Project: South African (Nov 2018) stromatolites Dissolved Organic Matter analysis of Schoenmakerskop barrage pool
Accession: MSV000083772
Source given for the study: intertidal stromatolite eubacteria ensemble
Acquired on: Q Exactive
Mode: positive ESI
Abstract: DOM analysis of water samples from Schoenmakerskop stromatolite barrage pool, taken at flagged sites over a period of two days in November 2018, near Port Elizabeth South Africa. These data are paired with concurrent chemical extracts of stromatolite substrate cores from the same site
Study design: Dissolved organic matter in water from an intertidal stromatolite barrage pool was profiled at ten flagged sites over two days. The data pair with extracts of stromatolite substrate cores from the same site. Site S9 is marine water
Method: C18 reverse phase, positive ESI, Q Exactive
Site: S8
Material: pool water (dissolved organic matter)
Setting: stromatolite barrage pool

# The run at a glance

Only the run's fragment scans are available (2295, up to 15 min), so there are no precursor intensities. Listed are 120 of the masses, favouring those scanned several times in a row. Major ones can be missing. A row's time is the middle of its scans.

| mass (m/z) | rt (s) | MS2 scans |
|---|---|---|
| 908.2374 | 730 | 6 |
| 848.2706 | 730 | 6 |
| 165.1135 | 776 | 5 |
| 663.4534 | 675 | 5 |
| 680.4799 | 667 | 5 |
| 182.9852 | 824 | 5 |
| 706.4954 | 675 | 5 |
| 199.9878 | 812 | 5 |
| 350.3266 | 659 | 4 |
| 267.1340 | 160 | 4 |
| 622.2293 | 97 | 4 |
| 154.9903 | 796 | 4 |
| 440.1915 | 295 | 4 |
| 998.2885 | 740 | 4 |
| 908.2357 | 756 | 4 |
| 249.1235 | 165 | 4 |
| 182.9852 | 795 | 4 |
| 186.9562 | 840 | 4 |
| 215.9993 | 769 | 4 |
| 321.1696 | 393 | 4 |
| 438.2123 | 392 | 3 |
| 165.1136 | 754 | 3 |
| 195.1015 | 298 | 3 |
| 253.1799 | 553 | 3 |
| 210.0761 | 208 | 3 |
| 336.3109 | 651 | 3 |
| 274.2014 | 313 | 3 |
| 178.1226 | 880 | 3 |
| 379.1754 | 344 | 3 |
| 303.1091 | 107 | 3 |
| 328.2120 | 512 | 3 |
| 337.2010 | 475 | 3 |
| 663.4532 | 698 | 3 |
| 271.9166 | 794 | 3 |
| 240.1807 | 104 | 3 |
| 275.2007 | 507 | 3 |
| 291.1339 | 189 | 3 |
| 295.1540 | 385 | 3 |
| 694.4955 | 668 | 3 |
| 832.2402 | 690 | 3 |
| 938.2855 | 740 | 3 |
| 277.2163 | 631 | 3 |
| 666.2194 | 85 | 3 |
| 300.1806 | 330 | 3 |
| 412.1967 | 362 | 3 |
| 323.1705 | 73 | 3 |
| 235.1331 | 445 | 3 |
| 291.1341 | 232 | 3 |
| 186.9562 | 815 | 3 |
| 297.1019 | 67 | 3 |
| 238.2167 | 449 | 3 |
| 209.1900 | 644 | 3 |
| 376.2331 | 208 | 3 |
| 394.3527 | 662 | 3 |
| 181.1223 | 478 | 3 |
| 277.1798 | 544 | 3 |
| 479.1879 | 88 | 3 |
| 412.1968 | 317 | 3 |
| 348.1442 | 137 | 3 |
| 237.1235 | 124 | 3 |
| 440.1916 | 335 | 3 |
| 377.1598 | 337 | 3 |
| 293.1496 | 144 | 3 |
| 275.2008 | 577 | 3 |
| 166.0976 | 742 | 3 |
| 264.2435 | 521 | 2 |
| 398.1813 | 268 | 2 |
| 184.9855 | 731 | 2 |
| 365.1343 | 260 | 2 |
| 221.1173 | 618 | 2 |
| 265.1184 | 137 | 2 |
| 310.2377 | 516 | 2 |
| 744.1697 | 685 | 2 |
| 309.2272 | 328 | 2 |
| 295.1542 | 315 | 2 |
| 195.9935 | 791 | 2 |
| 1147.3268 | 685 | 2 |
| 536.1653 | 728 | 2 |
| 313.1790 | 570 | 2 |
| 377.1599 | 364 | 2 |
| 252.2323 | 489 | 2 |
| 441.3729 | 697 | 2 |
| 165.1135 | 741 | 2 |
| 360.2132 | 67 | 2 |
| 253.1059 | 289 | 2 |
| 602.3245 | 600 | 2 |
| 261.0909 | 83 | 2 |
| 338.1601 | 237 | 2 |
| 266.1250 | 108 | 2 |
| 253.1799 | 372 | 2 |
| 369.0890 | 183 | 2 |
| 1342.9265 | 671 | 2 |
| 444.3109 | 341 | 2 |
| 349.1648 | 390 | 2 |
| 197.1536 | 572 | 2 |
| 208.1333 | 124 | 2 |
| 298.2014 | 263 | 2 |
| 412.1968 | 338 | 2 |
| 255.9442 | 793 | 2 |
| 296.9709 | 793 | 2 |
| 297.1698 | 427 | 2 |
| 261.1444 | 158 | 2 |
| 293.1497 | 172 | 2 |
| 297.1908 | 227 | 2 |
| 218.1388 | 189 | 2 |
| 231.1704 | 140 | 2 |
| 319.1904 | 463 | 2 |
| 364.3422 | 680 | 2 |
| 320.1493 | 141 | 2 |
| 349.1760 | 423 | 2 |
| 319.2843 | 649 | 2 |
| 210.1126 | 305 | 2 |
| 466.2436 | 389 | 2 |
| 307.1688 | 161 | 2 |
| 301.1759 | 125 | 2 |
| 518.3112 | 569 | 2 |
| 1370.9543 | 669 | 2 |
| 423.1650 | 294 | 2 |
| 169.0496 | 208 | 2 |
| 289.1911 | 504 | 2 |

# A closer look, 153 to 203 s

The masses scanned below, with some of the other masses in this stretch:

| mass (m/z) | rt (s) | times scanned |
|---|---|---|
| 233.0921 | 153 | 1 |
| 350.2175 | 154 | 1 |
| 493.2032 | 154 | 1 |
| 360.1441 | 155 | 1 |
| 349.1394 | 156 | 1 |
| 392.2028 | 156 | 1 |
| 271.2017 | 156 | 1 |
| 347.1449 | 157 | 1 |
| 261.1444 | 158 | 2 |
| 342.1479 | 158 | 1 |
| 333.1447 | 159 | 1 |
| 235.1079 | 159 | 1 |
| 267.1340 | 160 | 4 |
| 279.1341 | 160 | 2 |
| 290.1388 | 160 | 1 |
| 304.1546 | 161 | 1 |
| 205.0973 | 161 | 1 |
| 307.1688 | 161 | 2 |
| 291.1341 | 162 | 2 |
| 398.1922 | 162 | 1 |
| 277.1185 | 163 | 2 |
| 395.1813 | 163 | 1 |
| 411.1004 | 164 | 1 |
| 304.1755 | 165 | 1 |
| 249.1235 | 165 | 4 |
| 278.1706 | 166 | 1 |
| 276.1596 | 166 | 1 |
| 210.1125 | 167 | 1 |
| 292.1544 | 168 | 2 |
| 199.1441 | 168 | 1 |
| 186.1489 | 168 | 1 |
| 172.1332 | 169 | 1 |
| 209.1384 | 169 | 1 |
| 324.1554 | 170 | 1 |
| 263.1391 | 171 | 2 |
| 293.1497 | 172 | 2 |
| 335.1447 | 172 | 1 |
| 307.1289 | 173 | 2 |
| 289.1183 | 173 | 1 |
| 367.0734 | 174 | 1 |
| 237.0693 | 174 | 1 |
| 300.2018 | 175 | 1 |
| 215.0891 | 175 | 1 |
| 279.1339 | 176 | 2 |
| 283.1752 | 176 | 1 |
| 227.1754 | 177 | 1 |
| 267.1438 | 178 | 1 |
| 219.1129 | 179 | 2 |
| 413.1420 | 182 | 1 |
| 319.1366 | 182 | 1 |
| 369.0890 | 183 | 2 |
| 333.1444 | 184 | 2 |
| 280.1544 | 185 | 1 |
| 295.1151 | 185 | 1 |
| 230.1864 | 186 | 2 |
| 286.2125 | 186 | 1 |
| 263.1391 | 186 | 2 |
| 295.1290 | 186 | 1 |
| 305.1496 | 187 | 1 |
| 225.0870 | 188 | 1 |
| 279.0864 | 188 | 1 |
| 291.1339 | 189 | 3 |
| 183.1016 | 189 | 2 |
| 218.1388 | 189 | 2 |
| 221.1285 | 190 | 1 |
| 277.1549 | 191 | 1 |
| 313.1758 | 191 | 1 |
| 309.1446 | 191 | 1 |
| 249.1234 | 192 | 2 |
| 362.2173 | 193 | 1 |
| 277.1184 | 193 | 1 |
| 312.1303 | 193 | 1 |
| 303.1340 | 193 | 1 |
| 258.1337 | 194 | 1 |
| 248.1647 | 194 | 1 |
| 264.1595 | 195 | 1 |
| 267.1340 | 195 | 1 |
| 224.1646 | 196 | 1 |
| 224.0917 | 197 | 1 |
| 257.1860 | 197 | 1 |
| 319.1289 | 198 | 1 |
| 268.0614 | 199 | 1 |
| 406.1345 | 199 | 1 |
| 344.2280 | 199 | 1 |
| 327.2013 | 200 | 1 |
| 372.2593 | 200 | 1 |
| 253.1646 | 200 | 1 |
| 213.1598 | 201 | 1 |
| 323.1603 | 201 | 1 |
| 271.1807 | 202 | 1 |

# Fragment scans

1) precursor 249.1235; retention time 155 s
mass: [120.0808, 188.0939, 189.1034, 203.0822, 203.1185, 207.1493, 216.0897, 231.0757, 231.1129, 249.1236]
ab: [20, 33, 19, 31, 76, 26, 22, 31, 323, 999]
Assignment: Composition C13H17N2O3+; not identified further. Confidence 1.00.
Fragment ions: 249.1236 C13H17N2O3+ precursor | 231.1129 C13H15N2O2+ (loss of H2O) | 203.1185 C12H15N2O+ (loss of CH2O2) | 203.0822 C11H11N2O2+ (loss of C2H6O) | 188.0939 C11H12N2O+• | 120.0808 C8H10N+

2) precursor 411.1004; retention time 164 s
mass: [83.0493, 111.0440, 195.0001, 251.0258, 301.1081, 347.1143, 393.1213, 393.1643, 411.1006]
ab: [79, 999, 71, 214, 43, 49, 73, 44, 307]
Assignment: Low-mass fragments fit 111.0440 C6H7O2+, 83.0493 C5H7O+. No formula scored well. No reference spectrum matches.

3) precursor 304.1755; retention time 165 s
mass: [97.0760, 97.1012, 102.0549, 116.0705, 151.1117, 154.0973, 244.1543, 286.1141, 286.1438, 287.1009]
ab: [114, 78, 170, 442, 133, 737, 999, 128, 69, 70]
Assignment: Tentative composition C14H26NO6+. Confidence 0.65.
Fragment ions: 244.1543 C12H22NO4+ (loss of C2H4O2) | 151.1117 C10H15O+ | 116.0705 C5H10NO2+ | 102.0549 C4H8NO2+ | 97.1012 C7H13+

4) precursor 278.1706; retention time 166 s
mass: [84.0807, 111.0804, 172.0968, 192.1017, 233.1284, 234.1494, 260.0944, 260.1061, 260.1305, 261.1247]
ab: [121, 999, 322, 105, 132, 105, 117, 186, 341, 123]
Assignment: Low-mass fragments fit 172.0968 C8H14NO3+, 111.0804 C7H11O+, 84.0807 C5H10N+. No formula scored well. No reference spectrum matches.

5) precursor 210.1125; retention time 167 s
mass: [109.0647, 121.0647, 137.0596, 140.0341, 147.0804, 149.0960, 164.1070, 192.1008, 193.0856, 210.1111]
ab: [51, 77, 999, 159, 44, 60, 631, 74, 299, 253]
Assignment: Level 3: related to the [M+H]+ ion of 2-amino-3-(4-methoxyphenyl)propanoic acid, COc1ccc(CC(N)C(=O)O)cc1, with +CH2 (+14.0157 Da). Ion C11H16NO3+, neutral C11H15NO3. Probably one more CH2 (methylated form or homolog); the site is not known. The formula is firmer than the structure.
Fragment ions: 210.1111 C11H16NO3+ precursor | 193.0856 C11H13O3+ (loss of NH3) | 164.1070 C10H14NO+ (loss of CH2O2) | 149.0960 C10H13O+ (loss of CH3NO2) | 147.0804 C10H11O+ (loss of CH5NO2) | 137.0596 C8H9O2+ (loss of C3H7NO) | 121.0647 C8H9O+ (loss of C3H7NO2) | 109.0647 C7H9O+

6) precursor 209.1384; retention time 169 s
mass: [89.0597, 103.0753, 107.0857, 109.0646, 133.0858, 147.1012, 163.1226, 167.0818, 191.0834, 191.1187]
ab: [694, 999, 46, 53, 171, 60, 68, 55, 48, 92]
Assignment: Likely formula C9H20O5 ([M+H]+, ion C9H21O5+). Confidence 0.98.
Candidates for C9H20O5 [M+H]+, with the chance of each: COCCOCCOCCOCCO (44%) | none of these (56%)
Fragment ions: 147.1012 C7H15O3+ (loss of C2H6O2) | 109.0646 C7H9O+ | 107.0857 C8H11+ | 103.0753 C5H11O2+ | 89.0597 C4H9O2+

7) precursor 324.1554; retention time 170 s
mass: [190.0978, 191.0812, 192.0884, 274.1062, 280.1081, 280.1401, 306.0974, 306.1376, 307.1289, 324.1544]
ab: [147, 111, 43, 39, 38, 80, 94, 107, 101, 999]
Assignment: Tentative composition C15H22N3O5+. Confidence 0.69.
Fragment ions: 324.1544 C15H22N3O5+ precursor | 307.1289 C15H19N2O5+ (loss of NH3) | 192.0884 C10H12N2O2+• | 191.0812 C10H11N2O2+ | 190.0978 C10H12N3O+

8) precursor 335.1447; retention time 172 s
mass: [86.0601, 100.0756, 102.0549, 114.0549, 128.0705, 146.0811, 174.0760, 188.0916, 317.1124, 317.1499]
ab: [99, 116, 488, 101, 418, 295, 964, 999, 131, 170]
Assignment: Likely formula C13H22N2O8 ([M+H]+, ion C13H23N2O8+). Confidence 0.97. Class: Carboxylic acids and derivatives.
Candidates for C13H22N2O8 [M+H]+, with the chance of each: COC(=O)CN(CCN(CC(=O)OC)CC(=O)OC)CC(=O)O (31%) | none of these (69%)
Fragment ions: 188.0916 C8H14NO4+ | 174.0760 C7H12NO4+ | 146.0811 C6H12NO3+ | 128.0705 C6H10NO2+ | 114.0549 C5H8NO2+ | 102.0549 C4H8NO2+ | 100.0756 C5H10NO+ | 86.0601 C4H8NO+

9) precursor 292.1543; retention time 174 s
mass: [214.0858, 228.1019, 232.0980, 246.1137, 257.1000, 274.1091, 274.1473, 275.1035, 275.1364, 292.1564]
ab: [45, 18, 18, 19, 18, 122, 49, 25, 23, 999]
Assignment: No formula scored well. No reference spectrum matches.

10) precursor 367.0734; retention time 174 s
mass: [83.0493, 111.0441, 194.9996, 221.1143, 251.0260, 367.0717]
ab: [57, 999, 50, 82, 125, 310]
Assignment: Low-mass fragments fit 111.0441 C6H7O2+, 83.0493 C5H7O+. No formula scored well. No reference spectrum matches.

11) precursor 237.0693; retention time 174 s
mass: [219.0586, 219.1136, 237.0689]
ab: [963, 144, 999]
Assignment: Tentative composition C11H13N2O2S+. Confidence 0.53.
Fragment ions: 237.0689 C11H13N2O2S+ precursor | 219.0586 C11H11N2OS+ (loss of H2O)

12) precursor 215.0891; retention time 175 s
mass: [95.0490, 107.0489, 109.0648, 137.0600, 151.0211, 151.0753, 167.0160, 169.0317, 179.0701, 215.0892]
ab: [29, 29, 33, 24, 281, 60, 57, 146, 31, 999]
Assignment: Tentative composition C8H16NaO5+. The call may need more than this one scan.

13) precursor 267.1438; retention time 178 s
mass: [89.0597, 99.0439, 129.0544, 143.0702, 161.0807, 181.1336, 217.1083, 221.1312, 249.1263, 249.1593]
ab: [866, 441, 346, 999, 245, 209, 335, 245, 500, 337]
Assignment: Low-mass fragments fit 161.0807 C7H13O4+, 89.0597 C4H9O2+. Commonly read as 89.0597 (polyethylene glycol unit), though other structures fit. No formula scored well. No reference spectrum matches.

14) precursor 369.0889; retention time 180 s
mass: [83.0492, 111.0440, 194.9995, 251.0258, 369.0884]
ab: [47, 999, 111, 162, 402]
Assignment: Formula candidates: C20H18O5P+ 0.86; C21H18ClO4+ 0.10. If right, neutral C20H17O5P, [M+H]+. If C20H18O5P+: fragments: 111.0440 C6H7O2+, 83.0492 C5H7O+. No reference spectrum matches.

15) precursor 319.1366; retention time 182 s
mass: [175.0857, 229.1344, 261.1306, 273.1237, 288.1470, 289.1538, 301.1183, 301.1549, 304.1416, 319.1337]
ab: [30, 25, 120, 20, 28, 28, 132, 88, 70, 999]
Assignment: Likely calcium adduct ion: CaC12H27N2O3S+. Confidence 0.65.

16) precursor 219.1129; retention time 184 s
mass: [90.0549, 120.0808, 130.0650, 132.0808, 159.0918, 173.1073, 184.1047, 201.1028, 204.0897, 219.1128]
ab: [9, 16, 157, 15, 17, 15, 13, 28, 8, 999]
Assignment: [M+H]+ of C12H14N2O2; a weak lead is 2-(1H-indol-3-ylmethylamino)propanoic acid, CC(NCc1c[nH]c2ccccc12)C(=O)O or something close to it. Confidence 0.53.
Candidates for C12H14N2O2 [M+H]+, with the chance of each: 2-(1H-indol-3-ylmethylamino)propanoic acid, CC(NCc1c[nH]c2ccccc12)C(=O)O (16%) | none of these (84%)
Fragment ions: 219.1128 C12H15N2O2+ precursor | 201.1028 C12H13N2O+ (loss of H2O) | 173.1073 C11H13N2+ (loss of CH2O2) | 159.0918 C10H11N2+ (loss of C2H4O2) | 132.0808 C9H10N+ (loss of C3H5NO2) | 130.0650 C9H8N+ (loss of C3H7NO2) | 120.0808 C8H10N+ (loss of C4H5NO2) | 90.0549 C3H8NO2+

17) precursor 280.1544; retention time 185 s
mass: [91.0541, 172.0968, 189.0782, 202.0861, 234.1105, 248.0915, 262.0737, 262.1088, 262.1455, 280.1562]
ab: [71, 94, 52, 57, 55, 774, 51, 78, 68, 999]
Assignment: Low-mass fragments fit 172.0968 C8H14NO3+, 91.0541 C7H7+. No formula scored well. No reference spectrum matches.

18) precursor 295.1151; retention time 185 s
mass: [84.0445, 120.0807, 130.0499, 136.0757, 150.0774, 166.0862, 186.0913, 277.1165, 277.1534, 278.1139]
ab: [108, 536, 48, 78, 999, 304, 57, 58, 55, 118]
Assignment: Low-mass fragments fit 150.0774 C6H8N5+, 136.0757 C8H10NO+, 120.0807 C8H10N+, 84.0445 C4H6NO+. Commonly read as 120.0807 (phenylalanine immonium), though other structures fit. Formula candidates: C11H15N6O4+ 0.21. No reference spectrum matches.

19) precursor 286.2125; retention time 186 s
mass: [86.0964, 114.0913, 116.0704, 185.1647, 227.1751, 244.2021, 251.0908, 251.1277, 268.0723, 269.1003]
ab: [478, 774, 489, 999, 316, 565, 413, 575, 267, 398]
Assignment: Likely formula C14H27N3O3 ([M+H]+, ion C14H28N3O3+). Confidence 0.92. Class: Carboxylic acids and derivatives. A better scan would help confirm this.
Candidates for C14H27N3O3 [M+H]+, with the chance of each: CC(=O)NCCCCN(CCCCNC(C)=O)C(C)=O (in silico) (10%) | 6-acetamido-N-(4-acetamidobutyl)hexanamide, CC(=O)NCCCCCC(=O)NCCCCNC(C)=O (5%) | CC(=O)NCCCCNCCCCN(C(C)=O)C(C)=O (in silico) (4%) | none of these (81%)
Fragment ions: 244.2021 C12H26N3O2+ (loss of C2H2O) | 227.1751 C12H23N2O2+ (loss of C2H5NO) | 185.1647 C10H21N2O+ | 116.0704 C5H10NO2+ | 114.0913 C6H12NO+ | 86.0964 C5H12N+

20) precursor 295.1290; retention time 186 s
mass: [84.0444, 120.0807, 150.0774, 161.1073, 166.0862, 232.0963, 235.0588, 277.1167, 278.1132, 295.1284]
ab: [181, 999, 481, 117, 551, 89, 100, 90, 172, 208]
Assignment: Likely Glutamylphenylalanine, NC(CCC(=O)NC(Cc1ccccc1)C(=O)O)C(=O)O (C14H18N2O5, [M+H]+). Confidence 0.75. Class: Carboxylic acids and derivatives.
Candidates for C14H18N2O5 [M+H]+, with the chance of each: Glutamylphenylalanine, NC(CCC(=O)NC(Cc1ccccc1)C(=O)O)C(=O)O (75%) | none of these (25%)
Fragment ions: 295.1284 C14H19N2O5+ precursor | 232.0963 C13H14NO3+ (loss of CH5NO2) | 166.0862 C9H12NO2+ | 161.1073 C10H13N2+ | 120.0807 C8H10N+ phenylalanine immonium | 84.0444 C4H6NO+

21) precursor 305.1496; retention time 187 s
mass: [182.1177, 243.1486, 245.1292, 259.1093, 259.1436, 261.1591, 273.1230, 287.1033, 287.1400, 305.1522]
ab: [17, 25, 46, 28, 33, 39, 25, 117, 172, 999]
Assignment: Mass differences fit CH4O to 273.1230, CO2 to 261.1591, CH2O2 to 259.1436, C2H4O2 to 245.1292. No formula scored well. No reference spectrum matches.

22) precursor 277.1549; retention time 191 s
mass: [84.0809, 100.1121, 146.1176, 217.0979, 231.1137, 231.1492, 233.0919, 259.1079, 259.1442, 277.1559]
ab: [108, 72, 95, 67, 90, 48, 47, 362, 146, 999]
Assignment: Composition C15H21N2O3+; not identified further. A better scan would help confirm this. Confidence 0.95.
Fragment ions: 277.1559 C15H21N2O3+ precursor | 259.1442 C15H19N2O2+ (loss of H2O) | 233.0919 C12H13N2O3+ (loss of C3H8) | 231.1492 C14H19N2O+ (loss of CH2O2) | 217.0979 C12H13N2O2+ (loss of C3H8O) | 146.1176 C7H16NO2+ | 100.1121 C6H14N+ | 84.0809 C5H10N+

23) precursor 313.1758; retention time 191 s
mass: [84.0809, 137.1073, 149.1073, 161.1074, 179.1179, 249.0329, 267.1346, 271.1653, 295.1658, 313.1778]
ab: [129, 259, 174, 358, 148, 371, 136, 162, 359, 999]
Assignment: Mass differences fit H2O to 295.1658, C2H2O to 271.1653, C2H6O to 267.1346. Low-mass fragments fit 161.1074 C10H13N2+, 149.1073 C9H13N2+, 137.1073 C8H13N2+, 84.0809 C5H10N+. Commonly read as 84.0809 (lysine or pipecolate immonium), though other structures fit. No formula scored well. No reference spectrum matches.

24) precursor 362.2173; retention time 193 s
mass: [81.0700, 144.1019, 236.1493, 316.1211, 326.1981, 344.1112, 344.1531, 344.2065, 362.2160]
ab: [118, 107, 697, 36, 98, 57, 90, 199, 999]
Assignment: Mass differences fit H2O to 344.2065. Formula candidates: C17H32NO7+ 0.94. If right, neutral C17H31NO7, [M+H]+. If C17H32NO7+: assigned ions: 344.2065 C17H30NO6+, 236.1493 C10H22NO5+, 144.1019 C7H14NO2+, 81.0700 C6H9+. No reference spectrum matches.

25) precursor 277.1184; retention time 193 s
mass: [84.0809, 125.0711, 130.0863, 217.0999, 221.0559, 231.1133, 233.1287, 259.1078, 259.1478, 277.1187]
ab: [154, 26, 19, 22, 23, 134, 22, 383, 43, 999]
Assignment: Composition C14H17N2O4+; not identified further. Confidence 0.99.
Fragment ions: 277.1187 C14H17N2O4+ precursor | 259.1078 C14H15N2O3+ (loss of H2O) | 233.1287 C13H17N2O2+ (loss of CO2) | 231.1133 C13H15N2O2+ (loss of CH2O2) | 221.0559 C10H9N2O4+ (loss of C4H8) | 130.0863 C6H12NO2+ | 125.0711 C6H9N2O+ | 84.0809 C5H10N+

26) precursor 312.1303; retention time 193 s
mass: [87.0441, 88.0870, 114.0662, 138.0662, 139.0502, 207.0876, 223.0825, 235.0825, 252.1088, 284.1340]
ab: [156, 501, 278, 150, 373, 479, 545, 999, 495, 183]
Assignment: Mass differences fit CO to 284.1340, C2H4O2 to 252.1088. Formula candidates: C12H18N5O5+ 0.75. If right, neutral C12H17N5O5, [M+H]+. If C12H18N5O5+: assigned ions: 252.1088 C10H14N5O3+, 235.0825 C10H11N4O3+, 223.0825 C9H11N4O3+, 207.0876 C9H11N4O2+, 139.0502 C6H7N2O2+, 138.0662 C6H8N3O+, 114.0662 C4H8N3O+, 88.0870 C3H10N3+, 87.0441 C4H7O2+. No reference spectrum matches.

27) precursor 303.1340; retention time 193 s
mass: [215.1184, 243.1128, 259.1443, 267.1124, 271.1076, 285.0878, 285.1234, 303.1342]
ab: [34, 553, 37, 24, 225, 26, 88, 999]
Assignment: Composition C16H19N2O4+; not identified further. Confidence 0.99.
Fragment ions: 303.1342 C16H19N2O4+ precursor | 285.1234 C16H17N2O3+ (loss of H2O) | 271.1076 C15H15N2O3+ (loss of CH4O) | 267.1124 C16H15N2O2+ (loss of 2 H2O) | 259.1443 C15H19N2O2+ (loss of CO2) | 243.1128 C14H15N2O2+ (loss of C2H4O2) | 215.1184 C13H15N2O+ (loss of C3H4O3)

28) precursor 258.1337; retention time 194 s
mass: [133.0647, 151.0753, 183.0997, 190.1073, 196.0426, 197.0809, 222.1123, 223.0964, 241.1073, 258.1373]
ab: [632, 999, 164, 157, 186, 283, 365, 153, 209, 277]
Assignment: Composition C12H20NO5+; not identified further. Confidence 1.00.
Fragment ions: 241.1073 C12H17O5+ (loss of NH3) | 223.0964 C12H15O4+ (loss of H2O + NH3) | 222.1123 C12H16NO3+ (loss of 2 H2O) | 197.0809 C10H13O4+ (loss of C2H7NO) | 190.1073 C8H16NO4+ (loss of C4H4O) | 151.0753 C9H11O2+ | 133.0647 C9H9O+

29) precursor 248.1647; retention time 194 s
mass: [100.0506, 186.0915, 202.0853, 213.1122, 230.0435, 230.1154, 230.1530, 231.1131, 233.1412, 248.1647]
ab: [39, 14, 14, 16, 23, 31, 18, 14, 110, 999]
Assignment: Composition C15H22NO2+; not identified further.

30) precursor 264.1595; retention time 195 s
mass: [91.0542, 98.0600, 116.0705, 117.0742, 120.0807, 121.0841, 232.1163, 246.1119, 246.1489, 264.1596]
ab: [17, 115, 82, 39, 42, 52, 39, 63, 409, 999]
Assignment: Likely formula C15H21NO3 ([M+H]+, ion C15H22NO3+). Confidence 0.90.
Candidates for C15H21NO3 [M+H]+, with the chance of each: Preubetain C, CN1C(CCC(=O)O)CC(O)C1Cc1ccccc1 (41%) | CC1CC(O)C2C(O)C(O)CN2C1c1ccccc1 (4%) | none of these (55%)
Fragment ions: 264.1596 C15H22NO3+ precursor | 246.1489 C15H20NO2+ (loss of H2O) | 120.0807 C8H10N+ | 116.0705 C5H10NO2+ | 98.0600 C5H8NO+ | 91.0542 C7H7+

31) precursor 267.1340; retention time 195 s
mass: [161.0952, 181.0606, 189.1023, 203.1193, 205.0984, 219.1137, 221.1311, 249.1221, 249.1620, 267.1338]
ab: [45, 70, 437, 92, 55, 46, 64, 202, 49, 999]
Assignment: Likely formula C13H18N2O4 ([M+H]+, ion C13H19N2O4+). Confidence 0.81.
Candidates for C13H18N2O4 [M+H]+, with the chance of each: COc1cc(OC)nc(C2CCCCC2C(=O)O)n1 (29%) | Atransfusarin, COC(=O)CNC(=O)c1ccc(CCC(C)O)cn1 (11%) | none of these (60%)
Fragment ions: 267.1338 C13H19N2O4+ precursor | 189.1023 C11H13N2O+ (loss of C2H6O3) | 181.0606 C8H9N2O3+ (loss of C5H10O) | 161.0952 C11H13O+

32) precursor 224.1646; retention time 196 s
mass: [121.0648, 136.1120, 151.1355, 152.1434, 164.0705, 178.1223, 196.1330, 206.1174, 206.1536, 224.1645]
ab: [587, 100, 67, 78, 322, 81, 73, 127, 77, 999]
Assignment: Likely formula C13H21NO2 ([M+H]+, ion C13H22NO2+). Confidence 0.83.
Fragment ions: 224.1645 C13H22NO2+ precursor | 206.1536 C13H20NO+ (loss of H2O) | 196.1330 C11H18NO2+ (loss of C2H4) | 178.1223 C11H16NO+ (loss of C2H6O) | 152.1434 C10H18N+ (loss of C3H4O2) | 136.1120 C9H14N+ (loss of C4H8O2) | 121.0648 C8H9O+

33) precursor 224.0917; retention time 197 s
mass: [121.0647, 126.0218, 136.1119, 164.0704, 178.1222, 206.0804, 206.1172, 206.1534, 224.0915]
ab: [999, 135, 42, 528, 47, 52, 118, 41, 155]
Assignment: Composition C11H14NO4+; not identified further. Confidence 1.00. Class: Phenols.
Fragment ions: 224.0915 C11H14NO4+ precursor | 206.0804 C11H12NO3+ (loss of H2O) | 164.0704 C9H10NO2+ (loss of C2H4O2) | 136.1119 C9H14N+ (loss of C2O4) | 121.0647 C8H9O+

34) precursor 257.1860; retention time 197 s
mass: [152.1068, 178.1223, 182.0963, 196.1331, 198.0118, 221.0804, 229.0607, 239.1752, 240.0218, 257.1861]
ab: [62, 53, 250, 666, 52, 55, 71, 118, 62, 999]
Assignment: Likely formula C13H24N2O3 ([M+H]+, ion C13H25N2O3+). Confidence 0.81.
Fragment ions: 257.1861 C13H25N2O3+ precursor | 239.1752 C13H23N2O2+ (loss of H2O) | 196.1331 C11H18NO2+ (loss of C2H7NO) | 178.1223 C11H16NO+ | 152.1068 C9H14NO+

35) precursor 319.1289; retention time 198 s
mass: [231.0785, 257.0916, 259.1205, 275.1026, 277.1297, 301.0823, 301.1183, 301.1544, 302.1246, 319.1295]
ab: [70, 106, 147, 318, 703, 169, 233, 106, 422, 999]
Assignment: Tentative composition C16H19N2O5+. A better scan would help confirm this. Confidence 0.74.
Fragment ions: 319.1295 C16H19N2O5+ precursor | 301.1183 C16H17N2O4+ (loss of H2O) | 277.1297 C15H19NO4+• | 275.1026 C14H15N2O4+ (loss of C2H4O) | 259.1205 C15H17NO3+• | 257.0916 C14H13N2O3+ (loss of C2H6O2)

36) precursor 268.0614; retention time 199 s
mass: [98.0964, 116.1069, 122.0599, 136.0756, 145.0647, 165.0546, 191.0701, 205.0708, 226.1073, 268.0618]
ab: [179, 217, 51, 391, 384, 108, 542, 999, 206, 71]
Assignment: C10H13F3NO2S+ fits the precursor's mass; [M+H]+ of C10H12F3NO2S. Structure not assigned.
Fragment ions: 268.0618 C10H13F3NO2S+ precursor | 205.0708 C9H10F3NO+• | 191.0701 C9H13F2S+ (loss of CFNO2) | 165.0546 C7H11F2S+ | 145.0647 C10H9O+ | 136.0756 C8H10NO+ | 122.0599 C7H8NO+ | 98.0964 C6H12N+

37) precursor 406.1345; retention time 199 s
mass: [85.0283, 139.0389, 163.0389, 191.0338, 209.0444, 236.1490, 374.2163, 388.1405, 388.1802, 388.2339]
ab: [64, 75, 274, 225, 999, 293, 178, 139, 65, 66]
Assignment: Composition C16H24NO11+; not identified further. Confidence 0.93.
Fragment ions: 209.0444 C10H9O5+ | 191.0338 C10H7O4+ | 163.0389 C9H7O3+ | 139.0389 C7H7O3+ | 85.0283 C4H5O2+

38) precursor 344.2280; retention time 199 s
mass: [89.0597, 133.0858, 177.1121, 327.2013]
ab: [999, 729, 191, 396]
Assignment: Likely heptaethylene glycol, OCCOCCOCCOCCOCCOCCOCCO (C14H30O8, [M+NH4]+). Confidence 0.80. Class: Organooxygen compounds.
Candidates for C14H30O8 [M+NH4]+, with the chance of each: heptaethylene glycol, OCCOCCOCCOCCOCCOCCOCCO (80%) | none of these (20%)
Fragment ions: 327.2013 C14H31O8+ (loss of NH3) | 177.1121 C8H17O4+ | 89.0597 C4H9O2+

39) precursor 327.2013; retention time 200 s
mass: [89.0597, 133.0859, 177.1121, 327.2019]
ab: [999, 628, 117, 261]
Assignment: Comes out with scan 38, and together they fit one molecule, C14H30O8, as [M+NH4]+ there and [M+H]+ here. [M+H]+ of C14H30O8; a weak lead is heptaethylene glycol, OCCOCCOCCOCCOCCOCCOCCO or something close to it. Confidence 0.68.
Candidates for C14H30O8 [M+H]+, with the chance of each: heptaethylene glycol, OCCOCCOCCOCCOCCOCCOCCO (14%) | none of these (86%)
Fragment ions: 327.2019 C14H31O8+ precursor | 177.1121 C8H17O4+ | 89.0597 C4H9O2+

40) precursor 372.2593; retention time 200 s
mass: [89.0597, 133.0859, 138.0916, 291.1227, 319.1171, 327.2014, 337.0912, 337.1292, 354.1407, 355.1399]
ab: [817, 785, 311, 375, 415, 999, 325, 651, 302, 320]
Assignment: Composition C16H38NO8+; not identified further. A better scan would help confirm this.

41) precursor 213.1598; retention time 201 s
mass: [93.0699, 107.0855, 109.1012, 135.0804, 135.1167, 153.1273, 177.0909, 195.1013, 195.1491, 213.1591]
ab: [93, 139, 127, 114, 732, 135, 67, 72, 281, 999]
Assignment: Composition C11H21N2O2+; not identified further. Confidence 0.99.
Fragment ions: 213.1591 C11H21N2O2+ precursor | 195.1491 C11H19N2O+ (loss of H2O) | 153.1273 C10H17O+ (loss of CH4N2O) | 135.1167 C10H15+ (loss of CH6N2O2) | 109.1012 C8H13+ | 107.0855 C8H11+ | 93.0699 C7H9+

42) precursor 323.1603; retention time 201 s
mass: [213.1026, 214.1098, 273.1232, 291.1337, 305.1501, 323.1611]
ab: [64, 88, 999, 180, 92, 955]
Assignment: Likely formula C16H22N2O5 ([M+H]+, ion C16H23N2O5+). Confidence 0.77.
Candidates for C16H22N2O5 [M+H]+, with the chance of each: Terezine C, COC1=NC(OC)(C(C)C)C(=O)NC1(O)C(O)c1ccccc1 (18%) | none of these (82%)
Fragment ions: 323.1611 C16H23N2O5+ precursor | 305.1501 C16H21N2O4+ (loss of H2O) | 291.1337 C15H19N2O4+ (loss of CH4O) | 273.1232 C15H17N2O3+ | 213.1026 C13H13N2O+

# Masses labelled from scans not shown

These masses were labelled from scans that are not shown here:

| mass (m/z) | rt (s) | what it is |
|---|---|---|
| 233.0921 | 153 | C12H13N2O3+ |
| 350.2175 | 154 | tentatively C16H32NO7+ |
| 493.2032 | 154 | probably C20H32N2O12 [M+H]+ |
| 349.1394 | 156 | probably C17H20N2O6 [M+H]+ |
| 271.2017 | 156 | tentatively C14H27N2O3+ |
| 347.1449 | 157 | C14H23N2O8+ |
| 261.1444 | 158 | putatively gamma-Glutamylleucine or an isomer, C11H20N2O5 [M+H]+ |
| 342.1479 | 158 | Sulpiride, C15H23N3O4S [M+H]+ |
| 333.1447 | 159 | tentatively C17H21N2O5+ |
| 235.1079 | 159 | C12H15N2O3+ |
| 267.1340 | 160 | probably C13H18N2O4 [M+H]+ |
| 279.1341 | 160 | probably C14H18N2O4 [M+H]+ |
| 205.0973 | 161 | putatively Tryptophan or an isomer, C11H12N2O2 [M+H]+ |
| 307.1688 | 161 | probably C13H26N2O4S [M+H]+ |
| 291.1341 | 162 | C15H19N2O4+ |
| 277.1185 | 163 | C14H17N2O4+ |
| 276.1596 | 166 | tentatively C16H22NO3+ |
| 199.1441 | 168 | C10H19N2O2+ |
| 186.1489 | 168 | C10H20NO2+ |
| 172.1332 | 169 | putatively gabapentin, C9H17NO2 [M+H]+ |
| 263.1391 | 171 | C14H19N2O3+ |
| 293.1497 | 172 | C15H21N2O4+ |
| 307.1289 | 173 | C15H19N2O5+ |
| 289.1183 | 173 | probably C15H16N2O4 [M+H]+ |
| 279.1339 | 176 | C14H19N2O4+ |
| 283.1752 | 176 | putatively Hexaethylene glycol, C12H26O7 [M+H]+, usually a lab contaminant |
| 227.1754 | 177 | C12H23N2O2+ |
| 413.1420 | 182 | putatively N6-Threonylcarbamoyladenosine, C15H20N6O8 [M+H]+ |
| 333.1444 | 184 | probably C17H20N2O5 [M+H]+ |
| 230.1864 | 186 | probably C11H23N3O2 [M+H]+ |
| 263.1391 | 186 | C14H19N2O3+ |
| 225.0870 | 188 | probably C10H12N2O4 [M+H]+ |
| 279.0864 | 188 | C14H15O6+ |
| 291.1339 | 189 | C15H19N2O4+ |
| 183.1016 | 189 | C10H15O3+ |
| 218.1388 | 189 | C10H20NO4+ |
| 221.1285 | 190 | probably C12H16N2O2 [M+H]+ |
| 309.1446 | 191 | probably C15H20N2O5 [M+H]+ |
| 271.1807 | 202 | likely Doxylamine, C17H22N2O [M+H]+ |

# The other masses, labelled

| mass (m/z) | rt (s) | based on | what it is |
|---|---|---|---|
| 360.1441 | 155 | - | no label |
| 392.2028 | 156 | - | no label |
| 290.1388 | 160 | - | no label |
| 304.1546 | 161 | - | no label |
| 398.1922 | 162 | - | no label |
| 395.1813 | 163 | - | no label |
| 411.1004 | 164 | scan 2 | no label |
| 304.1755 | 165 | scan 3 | tentatively C14H26NO6+ |
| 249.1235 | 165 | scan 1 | C13H17N2O3+ |
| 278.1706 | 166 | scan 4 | no label |
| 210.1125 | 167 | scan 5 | probably C11H15NO3 [M+H]+ |
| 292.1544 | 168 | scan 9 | no label |
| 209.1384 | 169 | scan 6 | probably C9H20O5 [M+H]+ |
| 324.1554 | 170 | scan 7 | tentatively C15H22N3O5+ |
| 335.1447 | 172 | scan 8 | probably C13H22N2O8 [M+H]+ |
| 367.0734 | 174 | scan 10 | no label |
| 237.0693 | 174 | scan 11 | tentatively C11H13N2O2S+ |
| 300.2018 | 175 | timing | probably [M+NH4]+ of the molecule that gives 283.1752 (putatively Hexaethylene glycol), usually a lab contaminant |
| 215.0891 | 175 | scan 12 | tentatively C8H16NaO5+ |
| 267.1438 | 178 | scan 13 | no label |
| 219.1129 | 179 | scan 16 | tentatively 2-(1H-indol-3-ylmethylamino)propanoic acid or an isomer, C12H14N2O2 [M+H]+ |
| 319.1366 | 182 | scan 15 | probably a calcium adduct ion |
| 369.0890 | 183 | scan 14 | no label |
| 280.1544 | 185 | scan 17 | no label |
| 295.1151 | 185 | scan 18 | no label |
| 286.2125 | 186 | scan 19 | probably C14H27N3O3 [M+H]+ |
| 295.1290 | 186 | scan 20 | likely Glutamylphenylalanine, C14H18N2O5 [M+H]+ |
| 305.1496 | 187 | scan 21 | no label |
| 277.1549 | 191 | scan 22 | probably C15H21N2O3+ |
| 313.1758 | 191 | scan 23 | no label |
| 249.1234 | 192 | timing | probably [M+H-H2O]+ of the molecule that gives 267.1340 (C13H18N2O4) |
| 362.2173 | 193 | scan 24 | no label |
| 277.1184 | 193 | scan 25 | C14H17N2O4+ |
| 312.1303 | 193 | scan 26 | no label |
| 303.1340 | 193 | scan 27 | C16H19N2O4+ |
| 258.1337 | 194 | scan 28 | C12H20NO5+ |
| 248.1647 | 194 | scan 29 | probably C15H22NO2+ |
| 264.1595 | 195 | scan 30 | probably C15H21NO3 [M+H]+ |
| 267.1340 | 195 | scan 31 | probably C13H18N2O4 [M+H]+ |
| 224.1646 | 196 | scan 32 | probably C13H21NO2 [M+H]+ |
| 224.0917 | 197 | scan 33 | C11H14NO4+ |
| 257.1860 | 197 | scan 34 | probably C13H24N2O3 [M+H]+ |
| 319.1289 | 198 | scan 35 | tentatively C16H19N2O5+ |
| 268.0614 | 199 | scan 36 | probably C10H12F3NO2S [M+H]+ |
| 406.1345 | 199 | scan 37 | C16H24NO11+ |
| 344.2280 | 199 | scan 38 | likely heptaethylene glycol, C14H30O8 [M+NH4]+, usually a lab contaminant |
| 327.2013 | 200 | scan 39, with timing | probably [M+H]+ of the molecule that gives 344.2280 (likely heptaethylene glycol), usually a lab contaminant |
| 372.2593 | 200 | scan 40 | probably C16H38NO8+ |
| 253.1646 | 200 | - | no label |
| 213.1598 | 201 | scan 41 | C11H21N2O2+ |
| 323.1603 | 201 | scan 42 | probably C16H22N2O5 [M+H]+ |

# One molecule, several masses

- At 176 s, 2 masses probably come from one molecule, putatively Hexaethylene glycol (C12H26O7), usually a lab contaminant: 283.1752 [M+H]+ and 300.2018 [M+NH4]+.
- At 195 s, 2 masses probably come from one molecule, C13H18N2O4: 267.1340 [M+H]+ and 249.1234 [M+H-H2O]+.
- At 199 s, 2 masses probably come from one molecule, likely heptaethylene glycol (C14H30O8), usually a lab contaminant: 344.2280 [M+NH4]+ and 327.2013 [M+H]+.